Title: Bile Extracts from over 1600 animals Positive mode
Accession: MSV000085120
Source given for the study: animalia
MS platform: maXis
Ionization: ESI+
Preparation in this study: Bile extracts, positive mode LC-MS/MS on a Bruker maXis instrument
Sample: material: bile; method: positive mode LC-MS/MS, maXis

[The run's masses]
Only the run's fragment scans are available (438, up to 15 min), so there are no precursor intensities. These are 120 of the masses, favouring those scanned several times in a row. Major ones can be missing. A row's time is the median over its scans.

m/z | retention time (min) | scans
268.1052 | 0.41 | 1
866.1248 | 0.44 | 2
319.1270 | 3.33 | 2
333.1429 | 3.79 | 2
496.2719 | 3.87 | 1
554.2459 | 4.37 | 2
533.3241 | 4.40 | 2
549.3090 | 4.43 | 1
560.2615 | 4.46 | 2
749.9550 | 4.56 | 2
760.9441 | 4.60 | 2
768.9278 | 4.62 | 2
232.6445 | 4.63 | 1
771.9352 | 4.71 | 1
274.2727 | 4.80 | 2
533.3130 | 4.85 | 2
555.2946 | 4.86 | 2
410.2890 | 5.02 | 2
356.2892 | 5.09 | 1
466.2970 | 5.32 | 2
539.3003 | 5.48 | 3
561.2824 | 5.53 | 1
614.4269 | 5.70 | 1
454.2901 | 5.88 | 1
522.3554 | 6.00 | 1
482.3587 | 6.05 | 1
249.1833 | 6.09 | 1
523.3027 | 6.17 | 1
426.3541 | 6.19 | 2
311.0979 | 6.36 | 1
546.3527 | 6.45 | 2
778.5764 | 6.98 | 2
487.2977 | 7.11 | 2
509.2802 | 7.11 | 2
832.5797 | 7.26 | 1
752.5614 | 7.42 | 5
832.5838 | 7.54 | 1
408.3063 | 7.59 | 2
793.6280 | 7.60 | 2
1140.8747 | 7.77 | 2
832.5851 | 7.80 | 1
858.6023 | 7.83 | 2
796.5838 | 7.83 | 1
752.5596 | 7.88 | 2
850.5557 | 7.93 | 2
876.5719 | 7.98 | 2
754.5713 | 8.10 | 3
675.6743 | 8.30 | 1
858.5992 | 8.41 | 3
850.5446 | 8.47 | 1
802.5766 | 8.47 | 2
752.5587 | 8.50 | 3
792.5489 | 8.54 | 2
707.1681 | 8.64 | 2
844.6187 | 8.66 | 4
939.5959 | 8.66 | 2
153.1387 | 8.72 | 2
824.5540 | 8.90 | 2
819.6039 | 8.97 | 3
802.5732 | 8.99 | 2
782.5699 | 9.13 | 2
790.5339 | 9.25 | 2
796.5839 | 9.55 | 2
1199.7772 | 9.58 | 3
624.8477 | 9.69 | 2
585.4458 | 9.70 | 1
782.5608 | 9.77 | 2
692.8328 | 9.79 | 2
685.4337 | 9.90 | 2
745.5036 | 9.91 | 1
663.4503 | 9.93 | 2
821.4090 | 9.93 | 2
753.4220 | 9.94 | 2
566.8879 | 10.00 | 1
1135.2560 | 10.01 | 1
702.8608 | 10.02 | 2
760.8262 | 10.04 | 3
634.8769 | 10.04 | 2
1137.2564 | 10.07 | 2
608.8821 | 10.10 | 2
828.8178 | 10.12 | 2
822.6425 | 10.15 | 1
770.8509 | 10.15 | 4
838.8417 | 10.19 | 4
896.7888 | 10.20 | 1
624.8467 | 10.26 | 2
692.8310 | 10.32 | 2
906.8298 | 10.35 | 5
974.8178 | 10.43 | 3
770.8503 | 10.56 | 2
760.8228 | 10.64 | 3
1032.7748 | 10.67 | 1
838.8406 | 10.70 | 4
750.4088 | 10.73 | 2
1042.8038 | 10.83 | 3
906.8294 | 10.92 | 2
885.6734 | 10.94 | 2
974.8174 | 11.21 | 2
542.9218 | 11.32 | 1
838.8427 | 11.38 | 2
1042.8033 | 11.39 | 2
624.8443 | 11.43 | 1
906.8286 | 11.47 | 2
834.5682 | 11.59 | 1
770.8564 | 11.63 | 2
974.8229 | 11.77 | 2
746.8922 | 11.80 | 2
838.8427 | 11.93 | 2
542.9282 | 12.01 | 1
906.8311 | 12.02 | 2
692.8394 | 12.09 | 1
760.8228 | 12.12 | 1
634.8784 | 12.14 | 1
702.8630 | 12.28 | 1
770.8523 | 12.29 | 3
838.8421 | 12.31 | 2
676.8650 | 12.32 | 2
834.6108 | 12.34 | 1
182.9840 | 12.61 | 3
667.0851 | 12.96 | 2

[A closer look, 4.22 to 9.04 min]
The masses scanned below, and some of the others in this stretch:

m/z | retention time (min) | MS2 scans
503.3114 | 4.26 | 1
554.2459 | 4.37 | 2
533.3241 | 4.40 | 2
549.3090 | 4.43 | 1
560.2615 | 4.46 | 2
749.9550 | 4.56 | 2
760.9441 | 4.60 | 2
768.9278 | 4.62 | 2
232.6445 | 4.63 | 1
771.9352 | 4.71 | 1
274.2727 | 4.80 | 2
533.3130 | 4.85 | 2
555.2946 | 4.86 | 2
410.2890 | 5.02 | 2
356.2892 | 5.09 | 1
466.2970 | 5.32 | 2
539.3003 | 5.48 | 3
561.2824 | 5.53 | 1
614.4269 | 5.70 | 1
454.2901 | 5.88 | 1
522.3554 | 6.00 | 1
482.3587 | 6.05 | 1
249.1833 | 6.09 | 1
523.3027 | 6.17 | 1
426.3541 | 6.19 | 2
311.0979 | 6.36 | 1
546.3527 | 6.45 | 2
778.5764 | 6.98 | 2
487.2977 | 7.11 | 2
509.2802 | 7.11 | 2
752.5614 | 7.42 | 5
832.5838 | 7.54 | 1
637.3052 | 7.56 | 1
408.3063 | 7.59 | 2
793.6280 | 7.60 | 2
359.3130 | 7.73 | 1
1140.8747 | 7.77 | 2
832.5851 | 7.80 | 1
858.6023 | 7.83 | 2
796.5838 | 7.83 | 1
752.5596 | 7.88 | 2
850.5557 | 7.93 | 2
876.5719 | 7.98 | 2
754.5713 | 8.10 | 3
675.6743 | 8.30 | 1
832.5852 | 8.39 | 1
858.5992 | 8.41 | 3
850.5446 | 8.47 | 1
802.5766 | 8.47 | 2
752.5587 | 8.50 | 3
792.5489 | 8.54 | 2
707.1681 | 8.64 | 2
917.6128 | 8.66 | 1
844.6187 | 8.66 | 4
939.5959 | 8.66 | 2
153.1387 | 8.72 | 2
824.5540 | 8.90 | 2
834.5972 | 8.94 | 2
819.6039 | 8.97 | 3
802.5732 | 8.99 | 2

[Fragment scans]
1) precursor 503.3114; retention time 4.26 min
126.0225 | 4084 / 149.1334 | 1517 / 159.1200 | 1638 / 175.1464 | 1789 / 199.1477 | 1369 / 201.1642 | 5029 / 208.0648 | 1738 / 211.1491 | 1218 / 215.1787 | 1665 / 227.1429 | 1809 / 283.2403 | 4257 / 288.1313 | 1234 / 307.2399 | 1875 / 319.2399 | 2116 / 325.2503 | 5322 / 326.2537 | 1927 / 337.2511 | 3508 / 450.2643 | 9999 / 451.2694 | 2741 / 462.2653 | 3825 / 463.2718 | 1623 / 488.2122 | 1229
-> Tentatively CC(CC(=O)NCCS(=O)(=O)O)C1CCC2C3C(O)CC4CC(O)CCC4(C)C3CCC12C or a related isomer (C25H43NO6S, [M+NH4]+). Likely class: Steroids and steroid derivatives.
Assigned peaks:
  126.0225 = C2H8NO3S+
  159.1200 = C9H19S+
  199.1477 = C15H19+
  201.1642 = C15H21+
  208.0648 = C7H14NO4S+
  211.1491 = C16H19+
  215.1787 = C16H23+
  227.1429 = C16H19O+
  288.1313 = C12H20N2O6+•
  325.2503 = C23H33O+
  450.2643 = C25H40NO4S+ loss of 2 H2O + NH3
Ranked candidates for C25H43NO6S [M+NH4]+:
  37% CC(CC(=O)NCCS(=O)(=O)O)C1CCC2C3C(O)CC4CC(O)CCC4(C)C3CCC12C
  7% CC(CC(=O)NCCS(=O)(=O)O)C1CCC2C1C(C)CC1C2C(O)CC2CC(O)CCC21C
  56% other

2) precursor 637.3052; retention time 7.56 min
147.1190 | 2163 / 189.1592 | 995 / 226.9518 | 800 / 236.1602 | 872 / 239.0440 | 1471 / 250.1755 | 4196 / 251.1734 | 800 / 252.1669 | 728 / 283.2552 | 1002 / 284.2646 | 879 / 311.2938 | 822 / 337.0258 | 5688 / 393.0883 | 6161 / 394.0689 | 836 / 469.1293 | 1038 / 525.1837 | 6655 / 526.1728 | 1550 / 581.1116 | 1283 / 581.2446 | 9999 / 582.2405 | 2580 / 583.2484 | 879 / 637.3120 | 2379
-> Mass differences fit C4H8 to 581.2446.

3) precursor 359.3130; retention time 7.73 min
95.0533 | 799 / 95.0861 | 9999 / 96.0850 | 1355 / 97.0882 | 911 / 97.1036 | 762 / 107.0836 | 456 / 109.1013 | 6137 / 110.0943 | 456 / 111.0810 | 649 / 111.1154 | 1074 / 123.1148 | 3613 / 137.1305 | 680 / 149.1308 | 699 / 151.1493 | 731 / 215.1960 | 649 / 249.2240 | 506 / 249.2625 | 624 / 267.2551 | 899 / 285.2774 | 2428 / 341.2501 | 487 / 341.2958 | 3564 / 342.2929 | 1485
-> Probably MG 18:0, C21H42O4, as [M+H]+. This scan alone may not settle the call.
Assigned peaks:
  95.0861 = C7H11+
  109.1013 = C8H13+
  111.0810 = C7H11O+
  285.2774 = C18H37O2+ loss of C3H6O2

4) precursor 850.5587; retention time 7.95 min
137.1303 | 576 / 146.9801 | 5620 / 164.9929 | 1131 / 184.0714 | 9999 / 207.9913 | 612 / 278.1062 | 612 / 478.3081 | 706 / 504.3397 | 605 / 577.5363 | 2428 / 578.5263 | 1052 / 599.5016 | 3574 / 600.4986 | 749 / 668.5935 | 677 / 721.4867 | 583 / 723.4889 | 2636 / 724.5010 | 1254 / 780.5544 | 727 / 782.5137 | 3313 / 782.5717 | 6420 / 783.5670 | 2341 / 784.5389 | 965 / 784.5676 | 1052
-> Best ion formula, uncertain: C47H81NO10P+. This scan alone may not settle the call.
Assigned peaks:
  146.9801 = C3HNO6+•
  478.3081 = C27H45NO4P+
  577.5363 = C41H69O+
  599.5016 = C39H67O4+
  600.4986 = C38H66NO4+
  780.5544 = C44H79NO8P+ loss of C3H2O2
  782.5137 = C46H73NO7P+

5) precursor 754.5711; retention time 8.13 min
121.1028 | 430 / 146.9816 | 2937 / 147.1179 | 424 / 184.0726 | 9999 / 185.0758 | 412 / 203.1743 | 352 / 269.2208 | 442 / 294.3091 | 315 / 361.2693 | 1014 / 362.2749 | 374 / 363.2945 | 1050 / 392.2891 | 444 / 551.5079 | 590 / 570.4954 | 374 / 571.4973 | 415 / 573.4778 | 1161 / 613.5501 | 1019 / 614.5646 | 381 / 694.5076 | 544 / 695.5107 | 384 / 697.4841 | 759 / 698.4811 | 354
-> Best ion formula, uncertain: C43H81NO7P+. This scan alone may not settle the call.
Assigned peaks:
  184.0726 = C5H15NO4P+

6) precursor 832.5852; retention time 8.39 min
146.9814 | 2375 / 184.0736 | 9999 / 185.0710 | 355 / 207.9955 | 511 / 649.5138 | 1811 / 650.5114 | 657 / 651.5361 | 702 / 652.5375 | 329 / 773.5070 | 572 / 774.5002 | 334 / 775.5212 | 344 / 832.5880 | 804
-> Best ion formula, uncertain: C46H84NNaO8P+. Likely class: Glycerophospholipids.
Assigned peaks:
  146.9814 = C2H5NaO4P+
  651.5361 = C43H71O4+
  773.5070 = C43H75NaO8P+ loss of C3H9N
  832.5880 = precursor

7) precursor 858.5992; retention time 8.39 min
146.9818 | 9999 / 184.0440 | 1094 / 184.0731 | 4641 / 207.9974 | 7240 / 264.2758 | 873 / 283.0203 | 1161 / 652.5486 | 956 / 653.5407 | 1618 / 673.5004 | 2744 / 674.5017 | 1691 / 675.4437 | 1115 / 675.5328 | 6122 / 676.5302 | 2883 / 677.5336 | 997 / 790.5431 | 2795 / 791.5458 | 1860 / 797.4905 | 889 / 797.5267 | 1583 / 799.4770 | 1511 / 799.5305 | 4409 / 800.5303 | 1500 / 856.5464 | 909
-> Best ion formula, uncertain: C50H85NO8P+.

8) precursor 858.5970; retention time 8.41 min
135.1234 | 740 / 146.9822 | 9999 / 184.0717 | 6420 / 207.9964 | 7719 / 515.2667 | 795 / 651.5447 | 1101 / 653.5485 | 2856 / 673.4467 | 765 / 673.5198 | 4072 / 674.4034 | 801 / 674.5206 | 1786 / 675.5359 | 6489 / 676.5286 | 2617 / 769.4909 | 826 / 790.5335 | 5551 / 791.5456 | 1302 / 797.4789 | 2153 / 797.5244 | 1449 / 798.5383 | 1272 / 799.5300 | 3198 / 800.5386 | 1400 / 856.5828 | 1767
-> Ion C48H86NNaO8P+, likely [M+Na]+ of C48H86NO8P; structure open. Likely class: Glycerophospholipids.
Assigned peaks:
  146.9822 = C2H5NaO4P+
  675.5359 = C45H71O4+
  790.5335 = C43H78NNaO8P+ loss of C5H8
  798.5383 = C45H78NNaO7P+ loss of C3H8O

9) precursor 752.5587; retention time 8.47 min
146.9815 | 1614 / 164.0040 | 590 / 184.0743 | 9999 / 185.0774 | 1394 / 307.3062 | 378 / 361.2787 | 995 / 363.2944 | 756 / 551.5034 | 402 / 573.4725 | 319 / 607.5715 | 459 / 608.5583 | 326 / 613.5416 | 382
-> Best ion formula, uncertain: C43H79NO7P+.
Assigned peaks:
  551.5034 = C35H67O4+

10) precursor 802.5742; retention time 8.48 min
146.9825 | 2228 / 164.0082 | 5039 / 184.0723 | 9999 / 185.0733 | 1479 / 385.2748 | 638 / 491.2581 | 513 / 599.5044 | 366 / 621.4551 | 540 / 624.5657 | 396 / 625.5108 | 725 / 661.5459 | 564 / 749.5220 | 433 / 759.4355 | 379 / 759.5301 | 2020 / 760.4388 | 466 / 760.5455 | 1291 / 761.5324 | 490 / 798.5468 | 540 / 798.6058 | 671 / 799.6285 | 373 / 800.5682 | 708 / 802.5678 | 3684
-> Best ion formula, uncertain: C47H81NO7P+.
Assigned peaks:
  184.0723 = C5H15NO4P+
  385.2748 = C25H37O3+
  491.2581 = C27H40O6P+
  749.5220 = C47H74O5P+ loss of 2 H2O + NH3
  759.5301 = C45H76O7P+ loss of C2H5N
  802.5678 = precursor

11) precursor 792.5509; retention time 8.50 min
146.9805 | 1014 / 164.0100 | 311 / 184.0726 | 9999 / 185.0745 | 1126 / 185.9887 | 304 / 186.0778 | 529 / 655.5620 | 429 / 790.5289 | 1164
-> Best ion formula, uncertain: C45H79NO8P+.
Assigned peaks:
  184.0726 = C5H15NO4P+
  655.5620 = C43H75O4+

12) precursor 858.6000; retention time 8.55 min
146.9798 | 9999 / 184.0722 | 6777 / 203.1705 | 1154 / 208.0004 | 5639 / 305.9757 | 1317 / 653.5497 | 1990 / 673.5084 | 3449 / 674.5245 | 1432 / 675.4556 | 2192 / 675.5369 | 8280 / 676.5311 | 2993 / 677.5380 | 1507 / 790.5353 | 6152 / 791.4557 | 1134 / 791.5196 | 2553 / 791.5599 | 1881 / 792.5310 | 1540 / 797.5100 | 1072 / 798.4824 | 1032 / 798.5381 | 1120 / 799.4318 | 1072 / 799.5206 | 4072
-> Best ion formula, uncertain: C48H86NNaO8P+. This scan alone may not settle the call.
Assigned peaks:
  675.4556 = C37H67NNaO6P+•
  675.5369 = C45H71O4+
  790.5353 = C43H78NNaO8P+ loss of C5H8
  798.5381 = C45H78NNaO7P+ loss of C3H8O
  799.5206 = C45H77NaO8P+ loss of C3H9N

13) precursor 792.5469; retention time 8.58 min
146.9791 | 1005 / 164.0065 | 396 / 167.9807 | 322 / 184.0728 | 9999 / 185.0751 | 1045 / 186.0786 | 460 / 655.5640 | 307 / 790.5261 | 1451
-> Best ion formula, uncertain: C45H79NO8P+.
Assigned peaks:
  184.0728 = C5H15NO4P+

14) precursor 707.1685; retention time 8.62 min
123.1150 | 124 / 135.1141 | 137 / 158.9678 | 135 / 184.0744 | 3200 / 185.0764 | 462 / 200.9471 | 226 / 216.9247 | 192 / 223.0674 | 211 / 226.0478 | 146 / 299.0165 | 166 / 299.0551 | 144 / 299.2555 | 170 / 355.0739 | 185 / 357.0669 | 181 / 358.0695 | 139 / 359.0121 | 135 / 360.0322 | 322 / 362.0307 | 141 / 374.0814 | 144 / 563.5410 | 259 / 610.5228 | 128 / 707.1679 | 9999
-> Likely siloxane background ion. This scan alone may not settle the call.

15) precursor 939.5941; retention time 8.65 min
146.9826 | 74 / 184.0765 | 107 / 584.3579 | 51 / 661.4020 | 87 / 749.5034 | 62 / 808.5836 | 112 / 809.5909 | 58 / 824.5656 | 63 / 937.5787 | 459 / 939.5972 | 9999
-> Best ion formula, uncertain: C49H89NaO13P+. This scan alone may not settle the call.

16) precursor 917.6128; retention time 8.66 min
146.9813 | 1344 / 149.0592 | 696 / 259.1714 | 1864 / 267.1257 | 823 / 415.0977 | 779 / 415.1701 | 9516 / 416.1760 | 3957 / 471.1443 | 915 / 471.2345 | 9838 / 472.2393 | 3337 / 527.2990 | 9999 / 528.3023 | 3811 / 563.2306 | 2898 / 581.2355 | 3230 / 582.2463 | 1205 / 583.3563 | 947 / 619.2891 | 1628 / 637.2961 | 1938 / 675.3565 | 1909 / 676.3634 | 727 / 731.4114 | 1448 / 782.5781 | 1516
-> Tentatively CC(C)(C)c1cc(CCC(=O)OCC(CO)(COC(=O)CCc2cc(C(C)(C)C)c(O)c(C(C)(C)C)c2)COC(=O)CCc2cc(C(C)(C)C)c(O)c(C(C)(C)C)c2)cc(C(C)(C)C)c1O (C56H84O10, [M+H]+). This scan alone may not settle the call.
Assigned peaks:
  149.0592 = C9H9O2+
  415.0977 = C28H15O4+
  415.1701 = C30H23O2+
  471.1443 = C28H23O7+
  471.2345 = C27H35O7+
  527.2990 = C31H43O7+
  581.2355 = C32H37O10+
  582.2463 = C32H38O10+•
  619.2891 = C36H43O9+
  637.2961 = C36H45O10+
  731.4114 = C44H59O9+
  782.5781 = C52H78O5+•
Ranked candidates for C56H84O10 [M+H]+:
  68% CC(C)(C)c1cc(CCC(=O)OCC(CO)(COC(=O)CCc2cc(C(C)(C)C)c(O)c(C(C)(C)C)c2)COC(=O)CCc2cc(C(C)(C)C)c(O)c(C(C)(C)C)c2)cc(C(C)(C)C)c1O
  32% other

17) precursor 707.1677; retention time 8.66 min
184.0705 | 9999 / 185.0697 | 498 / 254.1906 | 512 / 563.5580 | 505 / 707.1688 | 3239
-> Likely siloxane background ion. This scan alone may not settle the call.

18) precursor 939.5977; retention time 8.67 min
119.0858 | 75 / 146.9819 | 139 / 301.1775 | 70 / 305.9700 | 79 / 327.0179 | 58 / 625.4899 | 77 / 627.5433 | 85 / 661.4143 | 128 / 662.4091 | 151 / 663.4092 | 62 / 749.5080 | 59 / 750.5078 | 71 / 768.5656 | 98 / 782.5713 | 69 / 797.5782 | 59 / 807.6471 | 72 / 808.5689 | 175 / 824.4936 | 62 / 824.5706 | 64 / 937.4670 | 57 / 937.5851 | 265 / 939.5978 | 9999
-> Comes out with scan 16, and together they fit one molecule, C56H84O10, as [M+H]+ there and [M+Na]+ here. So this ion is probably C56H84NaO10+.

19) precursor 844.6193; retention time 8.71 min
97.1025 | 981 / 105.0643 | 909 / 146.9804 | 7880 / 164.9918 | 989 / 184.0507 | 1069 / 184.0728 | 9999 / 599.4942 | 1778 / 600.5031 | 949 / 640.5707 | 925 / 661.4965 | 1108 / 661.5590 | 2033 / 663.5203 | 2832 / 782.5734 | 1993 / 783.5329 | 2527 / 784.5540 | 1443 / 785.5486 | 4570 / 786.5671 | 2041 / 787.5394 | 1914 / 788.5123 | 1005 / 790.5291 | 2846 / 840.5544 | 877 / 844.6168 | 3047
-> Mass differences fit C3H9N to 785.5486.

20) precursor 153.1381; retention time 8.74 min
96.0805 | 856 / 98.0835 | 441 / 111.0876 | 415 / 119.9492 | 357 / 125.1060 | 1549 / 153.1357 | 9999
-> Mass differences fit C2H4 to 125.1060. Small ions: 96.0805 C6H10N+.

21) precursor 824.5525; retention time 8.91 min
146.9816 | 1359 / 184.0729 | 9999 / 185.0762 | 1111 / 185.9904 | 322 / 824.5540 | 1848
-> Tentatively the lipid PC 36:2 (C44H84NO8P, [M+K]+). This ion alone may not settle the call.

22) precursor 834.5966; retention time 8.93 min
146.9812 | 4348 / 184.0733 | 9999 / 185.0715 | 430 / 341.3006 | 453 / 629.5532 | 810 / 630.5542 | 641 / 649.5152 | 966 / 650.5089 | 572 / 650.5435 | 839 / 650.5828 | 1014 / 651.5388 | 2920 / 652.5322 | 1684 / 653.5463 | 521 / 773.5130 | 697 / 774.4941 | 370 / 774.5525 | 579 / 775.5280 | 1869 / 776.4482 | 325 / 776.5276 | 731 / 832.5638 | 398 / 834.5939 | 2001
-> Probably PC 40:6, C48H84NO8P, as [M+H]+. This scan alone may not settle the call.
Assigned peaks:
  184.0733 = C5H15NO4P+
  630.5542 = C37H77NO4P+
  650.5089 = C35H73NO7P+
  775.5280 = C45H76O8P+ loss of C3H9N
  834.5939 = precursor

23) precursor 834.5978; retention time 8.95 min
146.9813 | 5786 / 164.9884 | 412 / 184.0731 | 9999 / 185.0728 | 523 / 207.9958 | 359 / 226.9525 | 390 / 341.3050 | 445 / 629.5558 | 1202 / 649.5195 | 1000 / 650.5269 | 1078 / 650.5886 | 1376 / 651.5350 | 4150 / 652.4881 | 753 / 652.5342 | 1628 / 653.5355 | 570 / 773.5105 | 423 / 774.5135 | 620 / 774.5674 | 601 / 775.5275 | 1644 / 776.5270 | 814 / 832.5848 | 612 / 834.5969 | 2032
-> Probably PC 40:6, C48H84NO8P, as [M+H]+. This scan alone may not settle the call.
Assigned peaks:
  184.0731 = C5H15NO4P+
  341.3050 = C21H41O3+
  650.5886 = C44H76NO2+
  652.4881 = C34H71NO8P+
  775.5275 = C45H76O8P+ loss of C3H9N
  834.5969 = precursor

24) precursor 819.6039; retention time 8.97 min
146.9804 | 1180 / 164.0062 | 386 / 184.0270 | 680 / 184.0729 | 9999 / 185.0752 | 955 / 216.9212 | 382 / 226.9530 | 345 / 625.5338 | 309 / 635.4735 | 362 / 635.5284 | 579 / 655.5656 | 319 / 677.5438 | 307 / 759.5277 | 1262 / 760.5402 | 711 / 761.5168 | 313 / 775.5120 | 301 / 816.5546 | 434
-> Tentatively the lipid SM 42:7;O3 (C47H83N2O7P, [M+H]+). This scan alone may not settle the call.
Assigned peaks:
  184.0729 = C5H15NO4P+
  759.5277 = C45H76O7P+ loss of C2H8N2

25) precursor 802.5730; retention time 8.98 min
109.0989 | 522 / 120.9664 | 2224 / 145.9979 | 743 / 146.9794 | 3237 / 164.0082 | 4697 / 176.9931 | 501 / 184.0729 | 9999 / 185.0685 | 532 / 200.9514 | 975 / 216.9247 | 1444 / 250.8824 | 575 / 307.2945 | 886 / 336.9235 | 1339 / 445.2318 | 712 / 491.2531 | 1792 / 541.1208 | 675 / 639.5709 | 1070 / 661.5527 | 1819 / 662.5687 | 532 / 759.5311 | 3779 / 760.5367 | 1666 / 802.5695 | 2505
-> Best ion formula, uncertain: C47H81NO7P+. This scan alone may not settle the call.
Assigned peaks:
  184.0729 = C5H15NO4P+
  445.2318 = C22H38O7P+
  491.2531 = C27H40O6P+
  639.5709 = C43H75O3+
  759.5311 = C45H76O7P+ loss of C2H5N
  802.5695 = precursor

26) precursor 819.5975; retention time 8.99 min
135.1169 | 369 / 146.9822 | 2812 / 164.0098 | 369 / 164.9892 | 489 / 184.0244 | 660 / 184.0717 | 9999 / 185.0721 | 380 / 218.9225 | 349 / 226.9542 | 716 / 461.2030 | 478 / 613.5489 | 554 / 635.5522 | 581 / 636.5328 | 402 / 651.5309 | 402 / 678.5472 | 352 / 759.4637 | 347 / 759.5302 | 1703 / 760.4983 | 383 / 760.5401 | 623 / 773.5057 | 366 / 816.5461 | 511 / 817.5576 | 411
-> Ion C47H84N2O7P+, likely [M+H]+ of C47H83N2O7P; structure open.
Assigned peaks:
  759.5302 = C45H76O7P+ loss of C2H8N2

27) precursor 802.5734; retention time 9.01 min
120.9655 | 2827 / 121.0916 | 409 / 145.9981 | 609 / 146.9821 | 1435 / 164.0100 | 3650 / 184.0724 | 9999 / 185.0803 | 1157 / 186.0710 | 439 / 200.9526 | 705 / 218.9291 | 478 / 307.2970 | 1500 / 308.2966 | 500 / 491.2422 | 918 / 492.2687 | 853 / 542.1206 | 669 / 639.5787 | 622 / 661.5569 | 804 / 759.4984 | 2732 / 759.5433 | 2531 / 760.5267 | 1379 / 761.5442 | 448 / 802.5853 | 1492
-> Best ion formula, uncertain: C47H81NO7P+. Likely class: Glycerophospholipids.
Assigned peaks:
  164.0100 = C4H7NO4P+
  184.0724 = C5H15NO4P+
  185.0803 = C9H13O4+
  661.5569 = C45H73O3+
  760.5267 = C44H75NO7P+ loss of C3H6
  761.5442 = C45H78O7P+ loss of C2H3N

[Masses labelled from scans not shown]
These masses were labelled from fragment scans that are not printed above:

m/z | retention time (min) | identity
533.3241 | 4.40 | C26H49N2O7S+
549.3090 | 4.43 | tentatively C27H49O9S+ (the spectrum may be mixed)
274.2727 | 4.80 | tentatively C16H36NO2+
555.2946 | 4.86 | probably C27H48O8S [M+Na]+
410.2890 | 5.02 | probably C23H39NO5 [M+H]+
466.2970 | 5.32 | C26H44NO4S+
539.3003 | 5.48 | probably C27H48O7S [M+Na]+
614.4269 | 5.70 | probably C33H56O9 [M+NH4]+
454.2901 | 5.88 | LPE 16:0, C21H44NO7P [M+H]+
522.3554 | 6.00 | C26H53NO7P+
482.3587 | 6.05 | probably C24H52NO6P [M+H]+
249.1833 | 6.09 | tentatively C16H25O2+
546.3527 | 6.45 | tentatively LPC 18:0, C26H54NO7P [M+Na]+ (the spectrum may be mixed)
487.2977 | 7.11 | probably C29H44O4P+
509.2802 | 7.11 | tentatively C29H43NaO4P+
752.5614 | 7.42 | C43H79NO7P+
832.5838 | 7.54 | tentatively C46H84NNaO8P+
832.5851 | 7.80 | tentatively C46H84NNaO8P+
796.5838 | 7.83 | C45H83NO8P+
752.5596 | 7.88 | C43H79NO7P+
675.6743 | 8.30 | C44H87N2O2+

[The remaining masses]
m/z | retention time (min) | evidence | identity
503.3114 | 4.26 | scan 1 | tentatively CC(CC(=O)NCCS(=O)(=O)O)C1CCC2C3C(O)CC4CC(O)CCC4(C)C3CCC12C or an isomer, C25H43NO6S [M+NH4]+
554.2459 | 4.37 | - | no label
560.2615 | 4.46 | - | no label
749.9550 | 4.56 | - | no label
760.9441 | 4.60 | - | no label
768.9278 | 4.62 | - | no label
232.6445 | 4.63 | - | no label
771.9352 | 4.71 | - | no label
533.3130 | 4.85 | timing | probably [M+H]+ of the molecule that gives 555.2946 (C27H48O8S)
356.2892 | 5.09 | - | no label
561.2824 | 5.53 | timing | probably [M+2Na-H]+ of the molecule that gives 539.3003 (C27H48O7S)
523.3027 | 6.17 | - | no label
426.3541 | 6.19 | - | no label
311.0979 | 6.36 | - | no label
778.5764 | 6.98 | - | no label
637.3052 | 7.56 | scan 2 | no label
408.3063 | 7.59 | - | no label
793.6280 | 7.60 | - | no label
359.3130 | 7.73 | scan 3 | likely MG 18:0, C21H42O4 [M+H]+
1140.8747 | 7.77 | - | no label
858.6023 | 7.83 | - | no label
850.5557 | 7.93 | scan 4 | tentatively C47H81NO10P+
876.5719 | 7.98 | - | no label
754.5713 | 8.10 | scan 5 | tentatively C43H81NO7P+
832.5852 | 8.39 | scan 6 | tentatively C46H84NNaO8P+
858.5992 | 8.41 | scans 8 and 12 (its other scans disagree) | probably C48H86NO8P [M+Na]+
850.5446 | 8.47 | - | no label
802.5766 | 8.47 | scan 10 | tentatively C47H81NO7P+
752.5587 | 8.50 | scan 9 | tentatively C43H79NO7P+
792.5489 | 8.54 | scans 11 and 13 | tentatively C45H79NO8P+
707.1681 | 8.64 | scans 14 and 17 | probably a siloxane background ion
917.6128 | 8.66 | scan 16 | tentatively CC(C)(C)c1cc(CCC(=O)OCC(CO)(COC(=O)CCc2cc(C(C)(C)C)c(O)c(C(C)(C)C)c2)COC(=O)CCc2cc(C(C)(C)C)c(O)c(C(C)(C)C)c2)cc(C(C)(C)C)c1O, C56H84O10 [M+H]+, usually a lab contaminant
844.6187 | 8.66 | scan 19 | no label
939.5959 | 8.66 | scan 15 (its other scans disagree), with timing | tentatively C49H89NaO13P+, though it may just be [M+Na]+ of the molecule that gives 917.6128 (C56H84O10), usually a lab contaminant
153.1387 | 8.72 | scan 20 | no label
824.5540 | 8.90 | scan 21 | tentatively PC 36:2, C44H84NO8P [M+K]+
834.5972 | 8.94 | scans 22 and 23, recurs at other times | likely PC 40:6, C48H84NO8P [M+H]+ (perhaps background, or a peak's tail)
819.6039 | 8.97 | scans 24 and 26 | tentatively SM 42:7;O3, C47H83N2O7P [M+H]+
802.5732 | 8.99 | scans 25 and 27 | tentatively C47H81NO7P+

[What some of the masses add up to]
- At 4.86 min, 2 masses probably come from one molecule, C27H48O8S: 555.2946 [M+Na]+ and 533.3130 [M+H]+.
- At 5.48 min, 2 masses probably come from one molecule, C27H48O7S: 539.3003 [M+Na]+ and 561.2824 [M+2Na-H]+.